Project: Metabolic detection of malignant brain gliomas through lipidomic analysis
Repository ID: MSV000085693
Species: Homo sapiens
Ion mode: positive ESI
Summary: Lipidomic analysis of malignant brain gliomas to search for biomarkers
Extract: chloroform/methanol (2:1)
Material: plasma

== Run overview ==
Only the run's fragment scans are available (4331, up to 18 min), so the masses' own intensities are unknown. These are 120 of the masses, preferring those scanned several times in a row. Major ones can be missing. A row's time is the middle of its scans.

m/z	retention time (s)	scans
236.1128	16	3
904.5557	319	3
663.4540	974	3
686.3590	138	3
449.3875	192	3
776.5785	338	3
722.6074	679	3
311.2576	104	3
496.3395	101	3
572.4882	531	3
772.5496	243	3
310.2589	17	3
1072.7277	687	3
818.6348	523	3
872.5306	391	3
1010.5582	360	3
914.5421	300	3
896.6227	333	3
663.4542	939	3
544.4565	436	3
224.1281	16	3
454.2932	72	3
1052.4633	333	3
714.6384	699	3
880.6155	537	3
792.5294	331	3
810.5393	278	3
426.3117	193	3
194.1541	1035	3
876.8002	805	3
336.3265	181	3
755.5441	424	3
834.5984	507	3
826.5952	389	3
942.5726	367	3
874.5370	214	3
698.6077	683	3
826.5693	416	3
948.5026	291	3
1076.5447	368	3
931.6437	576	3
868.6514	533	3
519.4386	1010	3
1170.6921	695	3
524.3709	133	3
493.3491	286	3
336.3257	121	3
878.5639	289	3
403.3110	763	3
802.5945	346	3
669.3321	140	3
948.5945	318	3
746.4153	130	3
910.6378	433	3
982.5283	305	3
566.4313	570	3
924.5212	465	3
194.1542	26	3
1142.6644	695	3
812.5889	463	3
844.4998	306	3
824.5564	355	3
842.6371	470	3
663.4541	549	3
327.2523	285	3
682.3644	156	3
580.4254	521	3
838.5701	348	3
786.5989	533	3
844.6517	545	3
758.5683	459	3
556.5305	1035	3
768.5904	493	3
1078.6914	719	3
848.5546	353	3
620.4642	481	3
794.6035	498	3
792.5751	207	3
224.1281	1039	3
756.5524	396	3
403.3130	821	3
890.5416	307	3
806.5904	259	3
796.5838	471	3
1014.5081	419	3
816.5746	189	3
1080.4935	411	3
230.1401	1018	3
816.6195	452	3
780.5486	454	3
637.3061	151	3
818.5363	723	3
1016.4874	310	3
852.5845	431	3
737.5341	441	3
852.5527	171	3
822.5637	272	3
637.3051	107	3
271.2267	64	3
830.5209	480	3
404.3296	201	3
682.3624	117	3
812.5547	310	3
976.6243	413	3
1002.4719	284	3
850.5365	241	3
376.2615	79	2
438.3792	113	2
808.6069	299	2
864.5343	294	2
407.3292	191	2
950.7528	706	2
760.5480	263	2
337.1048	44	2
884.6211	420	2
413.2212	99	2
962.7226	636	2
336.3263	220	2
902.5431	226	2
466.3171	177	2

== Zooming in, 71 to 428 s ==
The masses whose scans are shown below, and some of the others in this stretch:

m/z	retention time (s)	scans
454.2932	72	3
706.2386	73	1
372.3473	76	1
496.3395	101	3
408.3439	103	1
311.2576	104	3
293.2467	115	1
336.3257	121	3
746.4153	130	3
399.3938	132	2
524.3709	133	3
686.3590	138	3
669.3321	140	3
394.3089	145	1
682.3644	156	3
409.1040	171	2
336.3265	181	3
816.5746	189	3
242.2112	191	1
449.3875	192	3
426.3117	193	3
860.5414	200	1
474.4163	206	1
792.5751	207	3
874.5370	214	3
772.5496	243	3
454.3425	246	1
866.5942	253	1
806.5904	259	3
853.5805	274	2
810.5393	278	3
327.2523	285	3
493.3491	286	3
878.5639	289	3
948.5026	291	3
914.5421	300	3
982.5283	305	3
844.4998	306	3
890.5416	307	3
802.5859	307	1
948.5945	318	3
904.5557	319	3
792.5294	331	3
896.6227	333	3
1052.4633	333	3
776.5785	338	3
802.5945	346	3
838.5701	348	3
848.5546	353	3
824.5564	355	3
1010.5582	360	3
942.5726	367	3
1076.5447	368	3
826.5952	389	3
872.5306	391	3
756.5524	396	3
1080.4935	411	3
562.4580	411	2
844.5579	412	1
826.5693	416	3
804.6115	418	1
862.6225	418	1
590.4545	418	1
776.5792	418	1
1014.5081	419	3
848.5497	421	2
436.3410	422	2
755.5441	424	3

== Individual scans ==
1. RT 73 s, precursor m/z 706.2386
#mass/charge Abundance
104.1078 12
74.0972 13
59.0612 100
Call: By mass alone: 104.1078 C5H14NO+, 74.0972 C4H12N+, 59.0612 C2H7N2+. No formula scored well. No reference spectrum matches.

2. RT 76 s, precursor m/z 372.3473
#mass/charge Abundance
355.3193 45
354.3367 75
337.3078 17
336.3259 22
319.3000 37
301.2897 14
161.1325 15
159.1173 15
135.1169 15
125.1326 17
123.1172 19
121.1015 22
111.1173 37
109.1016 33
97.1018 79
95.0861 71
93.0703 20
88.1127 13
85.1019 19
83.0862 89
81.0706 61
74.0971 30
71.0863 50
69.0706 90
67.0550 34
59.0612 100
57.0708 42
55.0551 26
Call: Composition C22H46NO3+; not identified further.
Fragment ions:
  55.0551 C4H7+
  57.0708 C4H9+
  67.0550 C5H7+
  69.0706 C5H9+
  71.0863 C5H11+
  81.0706 C6H9+
  83.0862 C6H11+
  85.1019 C6H13+
  93.0703 C7H9+
  95.0861 C7H11+
  97.1018 C7H13+
  109.1016 C8H13+
  111.1173 C8H15+
  121.1015 C9H13+
  123.1172 C9H15+
  125.1326 C9H17+
  135.1169 C10H15+
  159.1173 C12H15+
  161.1325 C12H17+
  301.2897 C22H37+
  319.3000 C22H39O+ (loss of 2 H2O + NH3)
  336.3259 C22H42NO+ (loss of 2 H2O)
  354.3367 C22H44NO2+ (loss of H2O)
  355.3193 C22H43O3+ (loss of NH3)

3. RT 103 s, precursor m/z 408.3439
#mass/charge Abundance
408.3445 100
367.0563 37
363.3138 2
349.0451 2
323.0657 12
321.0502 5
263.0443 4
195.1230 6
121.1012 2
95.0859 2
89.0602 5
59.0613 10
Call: By mass alone: 95.0859 C7H11+, 89.0602 C4H9O2+, 59.0613 C2H7N2+. No formula scored well. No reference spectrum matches.

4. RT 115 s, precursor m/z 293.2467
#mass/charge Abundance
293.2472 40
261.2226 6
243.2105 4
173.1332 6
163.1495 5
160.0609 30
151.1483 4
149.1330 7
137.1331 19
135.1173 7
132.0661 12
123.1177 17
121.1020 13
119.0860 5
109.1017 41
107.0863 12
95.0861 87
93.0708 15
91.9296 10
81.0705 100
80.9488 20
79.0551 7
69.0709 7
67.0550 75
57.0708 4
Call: Probably FA 18:3 methyl ester, C19H32O2, as [M+H]+.
Fragment ions:
  57.0708 C4H9+
  67.0550 C5H7+
  69.0709 C5H9+
  79.0551 C6H7+
  81.0705 C6H9+
  93.0708 C7H9+
  95.0861 C7H11+
  107.0863 C8H11+
  109.1017 C8H13+
  119.0860 C9H11+
  121.1020 C9H13+
  123.1177 C9H15+
  135.1173 C10H15+
  137.1331 C10H17+
  149.1330 C11H17+
  151.1483 C11H19+
  163.1495 C12H19+
  243.2105 C18H27+
  261.2226 C18H29O+ (loss of CH4O)
  293.2472 C19H33O2+ precursor

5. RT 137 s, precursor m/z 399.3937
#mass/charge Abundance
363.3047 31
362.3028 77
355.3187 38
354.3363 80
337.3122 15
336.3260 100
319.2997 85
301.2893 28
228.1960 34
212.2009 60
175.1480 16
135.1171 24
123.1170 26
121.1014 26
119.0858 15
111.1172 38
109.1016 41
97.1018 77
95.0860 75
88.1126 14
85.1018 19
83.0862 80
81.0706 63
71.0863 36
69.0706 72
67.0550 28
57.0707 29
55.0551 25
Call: Precursor loses C2H7N to 354.3363. By mass alone: 135.1171 C10H15+, 123.1170 C9H15+, 121.1014 C9H13+, 119.0858 C9H11+, 111.1172 C8H15+, 109.1016 C8H13+, 97.1018 C7H13+, 95.0860 C7H11+, 88.1126 C5H14N+, 85.1018 C6H13+, 83.0862 C6H11+, 81.0706 C6H9+, 71.0863 C5H11+, 69.0706 C5H9+, 67.0550 C5H7+, 57.0707 C4H9+, 55.0551 C4H7+. Formula candidates: C24H51N2O2+ 0.29. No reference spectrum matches.

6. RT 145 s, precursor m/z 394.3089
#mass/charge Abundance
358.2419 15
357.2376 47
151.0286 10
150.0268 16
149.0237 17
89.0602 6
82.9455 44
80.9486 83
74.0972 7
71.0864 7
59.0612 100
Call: By mass alone: 89.0602 C4H9O2+, 74.0972 C4H12N+, 71.0864 C5H11+, 59.0612 C2H7N2+. No formula scored well. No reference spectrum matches.

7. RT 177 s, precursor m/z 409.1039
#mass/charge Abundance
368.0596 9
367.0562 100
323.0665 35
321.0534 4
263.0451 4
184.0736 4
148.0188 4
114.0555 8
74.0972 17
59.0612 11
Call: By mass alone: 114.0555 C5H8NO2+, 74.0972 C4H12N+, 59.0612 C2H7N2+. No formula scored well. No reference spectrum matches.

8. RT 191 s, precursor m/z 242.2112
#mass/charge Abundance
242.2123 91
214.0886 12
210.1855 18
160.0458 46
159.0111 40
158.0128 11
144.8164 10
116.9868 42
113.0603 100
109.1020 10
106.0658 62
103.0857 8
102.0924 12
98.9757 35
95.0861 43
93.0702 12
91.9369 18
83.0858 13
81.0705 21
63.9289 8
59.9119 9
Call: C14H28NO2+; most likely C14H27NO2 as [M+H]+. No structure assigned.
Structure candidates for C14H27NO2 [M+H]+, most likely first:
  methyl (Z)-2-methyl-4-(octylamino)but-2-enoate, CCCCCCCCNCC=C(C)C(=O)OC 15%
  something else 85%
Fragment ions:
  81.0705 C6H9+
  83.0858 C6H11+
  93.0702 C7H9+
  95.0861 C7H11+
  102.0924 C5H12NO+
  106.0658 C7H8N+
  109.1020 C8H13+
  113.0603 C6H9O2+
  210.1855 C13H24NO+ (loss of CH4O)
  242.2123 C14H28NO2+ precursor

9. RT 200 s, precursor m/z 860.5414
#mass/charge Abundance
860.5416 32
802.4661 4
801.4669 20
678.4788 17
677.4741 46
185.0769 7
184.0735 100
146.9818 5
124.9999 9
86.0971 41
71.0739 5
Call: Precursor loses C3H9N to 801.4669. By mass alone: 86.0971 C5H12N+. No formula scored well. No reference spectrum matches.

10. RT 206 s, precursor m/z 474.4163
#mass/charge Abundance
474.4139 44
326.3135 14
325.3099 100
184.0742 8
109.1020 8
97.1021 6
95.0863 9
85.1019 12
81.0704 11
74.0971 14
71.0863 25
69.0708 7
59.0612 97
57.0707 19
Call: By mass alone: 109.1020 C8H13+, 97.1021 C7H13+, 95.0863 C7H11+, 85.1019 C6H13+, 81.0704 C6H9+, 74.0971 C4H12N+, 71.0863 C5H11+, 69.0708 C5H9+, 59.0612 C2H7N2+, 57.0707 C4H9+. No formula scored well. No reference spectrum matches.

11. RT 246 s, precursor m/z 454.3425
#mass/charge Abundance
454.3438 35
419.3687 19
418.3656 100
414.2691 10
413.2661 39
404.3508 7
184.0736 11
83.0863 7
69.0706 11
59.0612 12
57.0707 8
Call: Precursor loses HCl to 418.3656. By mass alone: 83.0863 C6H11+, 69.0706 C5H9+, 59.0612 C2H7N2+, 57.0707 C4H9+. No formula scored well. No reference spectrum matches.

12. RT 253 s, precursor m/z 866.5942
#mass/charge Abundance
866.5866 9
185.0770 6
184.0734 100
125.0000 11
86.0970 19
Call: Tentatively the lipid PC 40:6;O2 (C48H84NO10P, [M+H]+).
Fragment ions:
  86.0970 C5H12N+
  125.0000 C2H6O4P+
  866.5866 C48H85NO10P+ precursor

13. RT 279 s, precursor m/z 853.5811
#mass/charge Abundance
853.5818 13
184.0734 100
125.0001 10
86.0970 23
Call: Ion formula probably C45H84NNaO10P+. What was isolated is the M+1 isotope of that ion.

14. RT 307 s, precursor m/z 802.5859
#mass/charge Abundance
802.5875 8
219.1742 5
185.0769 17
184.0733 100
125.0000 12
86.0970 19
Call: Ion formula probably C44H83NO9P+. What was isolated is the M+2 isotope of that ion.

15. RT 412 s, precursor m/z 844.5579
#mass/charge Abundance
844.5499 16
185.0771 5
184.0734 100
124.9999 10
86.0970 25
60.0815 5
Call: By mass alone: 86.0970 C5H12N+, 60.0815 C3H10N+. No formula scored well. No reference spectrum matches.

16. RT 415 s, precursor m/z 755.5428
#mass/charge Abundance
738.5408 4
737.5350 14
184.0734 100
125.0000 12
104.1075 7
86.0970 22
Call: Precursor loses H2O to 737.5350. By mass alone: 104.1075 C5H14NO+, 86.0970 C5H12N+. No formula scored well. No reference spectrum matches.

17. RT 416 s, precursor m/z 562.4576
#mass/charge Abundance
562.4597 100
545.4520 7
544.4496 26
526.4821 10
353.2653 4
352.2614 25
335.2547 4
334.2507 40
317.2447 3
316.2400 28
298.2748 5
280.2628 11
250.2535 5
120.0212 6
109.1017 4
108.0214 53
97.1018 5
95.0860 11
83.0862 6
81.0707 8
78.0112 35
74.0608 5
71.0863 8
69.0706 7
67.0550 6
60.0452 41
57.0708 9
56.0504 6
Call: Precursor loses H2O to 544.4496, HCl to 526.4821. By mass alone: 109.1017 C8H13+, 97.1018 C7H13+, 95.0860 C7H11+, 83.0862 C6H11+, 81.0707 C6H9+, 74.0608 C3H8NO+, 71.0863 C5H11+, 69.0706 C5H9+, 67.0550 C5H7+, 60.0452 C2H6NO+, 57.0708 C4H9+, 56.0504 C3H6N+. Formula candidates: C31H65NO5P+ 0.36; C33H60N3O4+ 0.32. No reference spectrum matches.

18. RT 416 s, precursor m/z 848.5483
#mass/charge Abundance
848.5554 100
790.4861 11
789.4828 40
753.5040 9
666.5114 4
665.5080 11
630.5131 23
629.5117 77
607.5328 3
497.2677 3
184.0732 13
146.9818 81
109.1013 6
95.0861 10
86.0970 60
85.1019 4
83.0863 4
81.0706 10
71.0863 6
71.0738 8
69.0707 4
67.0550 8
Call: By mass alone: 109.1013 C8H13+, 95.0861 C7H11+, 86.0970 C5H12N+, 83.0863 C6H11+, 81.0706 C6H9+, 71.0863 C5H11+, 67.0550 C5H7+. No formula scored well. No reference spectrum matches.

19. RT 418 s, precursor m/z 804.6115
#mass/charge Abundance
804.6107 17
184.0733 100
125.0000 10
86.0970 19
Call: C44H87NO9P+; most likely C44H86NO9P as [M+H]+. No structure assigned. Class: Glycerophospholipids.
Fragment ions:
  86.0970 C5H12N+
  125.0000 C2H6O4P+
  804.6107 C44H87NO9P+ precursor

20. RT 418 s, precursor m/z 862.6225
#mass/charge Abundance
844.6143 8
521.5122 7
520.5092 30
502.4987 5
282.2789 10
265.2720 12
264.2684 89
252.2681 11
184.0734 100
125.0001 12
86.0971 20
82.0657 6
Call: By mass alone: 86.0971 C5H12N+, 82.0657 C5H8N+. No formula scored well. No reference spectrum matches.

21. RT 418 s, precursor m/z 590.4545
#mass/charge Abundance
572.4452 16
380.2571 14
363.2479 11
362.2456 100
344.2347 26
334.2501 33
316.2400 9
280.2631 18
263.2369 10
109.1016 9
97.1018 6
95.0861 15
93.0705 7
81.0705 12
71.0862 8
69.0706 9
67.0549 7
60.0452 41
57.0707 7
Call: Precursor loses H2O to 572.4452. Formula candidates: C32H65NO6P+ 0.88; C34H60N3O5+ 0.11. If right, neutral C32H64NO6P, [M+H]+. Under C32H65NO6P+: fragment formulas: 572.4452 C32H63NO5P+, 380.2571 C18H39NO5P+, 362.2456 C18H37NO4P+, 344.2347 C18H35NO3P+, 334.2501 C17H37NO3P+, 280.2631 C18H34NO+, 263.2369 C18H31O+, 109.1016 C8H13+, 97.1018 C7H13+, 95.0861 C7H11+, 93.0705 C7H9+, 81.0705 C6H9+, 71.0862 C5H11+, 69.0706 C5H9+, 67.0549 C5H7+, 60.0452 C2H6NO+, 57.0707 C4H9+. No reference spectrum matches.

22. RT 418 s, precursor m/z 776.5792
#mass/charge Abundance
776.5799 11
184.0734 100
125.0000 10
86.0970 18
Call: C42H83NO9P+; most likely C42H82NO9P as [M+H]+. No structure assigned. Class: Glycerophospholipids.
Fragment ions:
  86.0970 C5H12N+
  125.0000 C2H6O4P+
  776.5799 C42H83NO9P+ precursor

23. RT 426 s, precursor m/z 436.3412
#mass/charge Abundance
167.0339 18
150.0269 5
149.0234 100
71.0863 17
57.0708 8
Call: C26H46NO4+; most likely C26H42O4 as [M+NH4]+. No structure assigned. Class: Benzene and substituted derivatives.
Structure candidates for C26H42O4 [M+NH4]+, most likely first:
  Dinonyl phthalate, CCCCCCCCCOC(=O)c1ccccc1C(=O)OCCCCCCCCC 11%
  Octyl decyl phthalate, CCCCCCCCCCOC(=O)c1ccccc1C(=O)OCCCCCCCC 5%
  1-O-heptyl 2-O-undecyl benzene-1,2-dicarboxylate, CCCCCCCCCCCOC(=O)c1ccccc1C(=O)OCCCCCCC 4%
  bis(2-ethylheptyl) benzene-1,2-dicarboxylate, CCCCCC(CC)COC(=O)c1ccccc1C(=O)OCC(CC)CCCCC 3%
  something else 77%
Fragment ions:
  57.0708 C4H9+
  71.0863 C5H11+
  149.0234 C8H5O3+
  167.0339 C8H7O4+

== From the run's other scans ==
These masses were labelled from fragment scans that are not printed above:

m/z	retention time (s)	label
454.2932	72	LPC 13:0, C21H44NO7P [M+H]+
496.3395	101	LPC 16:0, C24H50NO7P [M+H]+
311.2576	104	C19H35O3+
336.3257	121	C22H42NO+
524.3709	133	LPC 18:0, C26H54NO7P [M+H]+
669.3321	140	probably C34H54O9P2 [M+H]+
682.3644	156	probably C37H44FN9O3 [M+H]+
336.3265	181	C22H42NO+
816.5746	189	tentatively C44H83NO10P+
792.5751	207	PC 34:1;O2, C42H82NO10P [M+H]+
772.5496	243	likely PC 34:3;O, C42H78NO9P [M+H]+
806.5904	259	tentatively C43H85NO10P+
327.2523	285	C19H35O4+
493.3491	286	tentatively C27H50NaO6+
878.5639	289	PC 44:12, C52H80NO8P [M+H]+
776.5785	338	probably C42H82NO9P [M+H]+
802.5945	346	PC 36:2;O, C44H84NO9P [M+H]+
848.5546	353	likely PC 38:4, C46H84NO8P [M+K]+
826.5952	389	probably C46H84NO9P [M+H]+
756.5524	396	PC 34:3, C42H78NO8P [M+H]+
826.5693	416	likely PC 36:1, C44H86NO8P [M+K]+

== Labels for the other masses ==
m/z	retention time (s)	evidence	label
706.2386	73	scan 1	unlabelled
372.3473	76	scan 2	C22H46NO3+
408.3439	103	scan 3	unlabelled
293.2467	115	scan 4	likely FA 18:3 methyl ester, C19H32O2 [M+H]+
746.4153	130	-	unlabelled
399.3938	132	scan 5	unlabelled
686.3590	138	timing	probably [M+NH4]+ of the molecule that gives 669.3321 (C34H54O9P2)
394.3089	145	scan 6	unlabelled
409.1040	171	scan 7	unlabelled
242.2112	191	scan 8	probably C14H27NO2 [M+H]+
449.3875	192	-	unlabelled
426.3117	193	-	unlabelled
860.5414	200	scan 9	unlabelled
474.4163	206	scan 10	unlabelled
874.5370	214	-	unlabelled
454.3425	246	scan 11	unlabelled
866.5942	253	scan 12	tentatively PC 40:6;O2, C48H84NO10P [M+H]+
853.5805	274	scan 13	perhaps an isotope peak of C45H84NNaO10P+
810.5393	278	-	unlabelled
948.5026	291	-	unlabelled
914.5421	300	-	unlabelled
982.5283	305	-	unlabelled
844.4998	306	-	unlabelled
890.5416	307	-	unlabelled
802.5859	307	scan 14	perhaps an isotope peak of C44H83NO9P+
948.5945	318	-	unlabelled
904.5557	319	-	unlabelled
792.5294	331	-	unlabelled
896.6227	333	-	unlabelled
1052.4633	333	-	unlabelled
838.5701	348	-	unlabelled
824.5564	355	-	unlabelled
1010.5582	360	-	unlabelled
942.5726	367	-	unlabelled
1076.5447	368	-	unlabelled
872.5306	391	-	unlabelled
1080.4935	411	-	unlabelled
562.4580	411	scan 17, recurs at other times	unlabelled (perhaps background, or a peak's tail)
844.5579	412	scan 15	unlabelled
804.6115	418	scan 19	probably C44H86NO9P [M+H]+
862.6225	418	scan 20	unlabelled
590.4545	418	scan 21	unlabelled
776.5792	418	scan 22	probably C42H82NO9P [M+H]+
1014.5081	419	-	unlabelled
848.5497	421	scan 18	unlabelled
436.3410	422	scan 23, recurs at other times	probably C26H42O4 [M+NH4]+ (perhaps background, or a peak's tail)
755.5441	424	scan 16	unlabelled

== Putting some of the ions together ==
- At 140 s, 2 masses probably come from one molecule, C34H54O9P2: 669.3321 [M+H]+ and 686.3590 [M+NH4]+.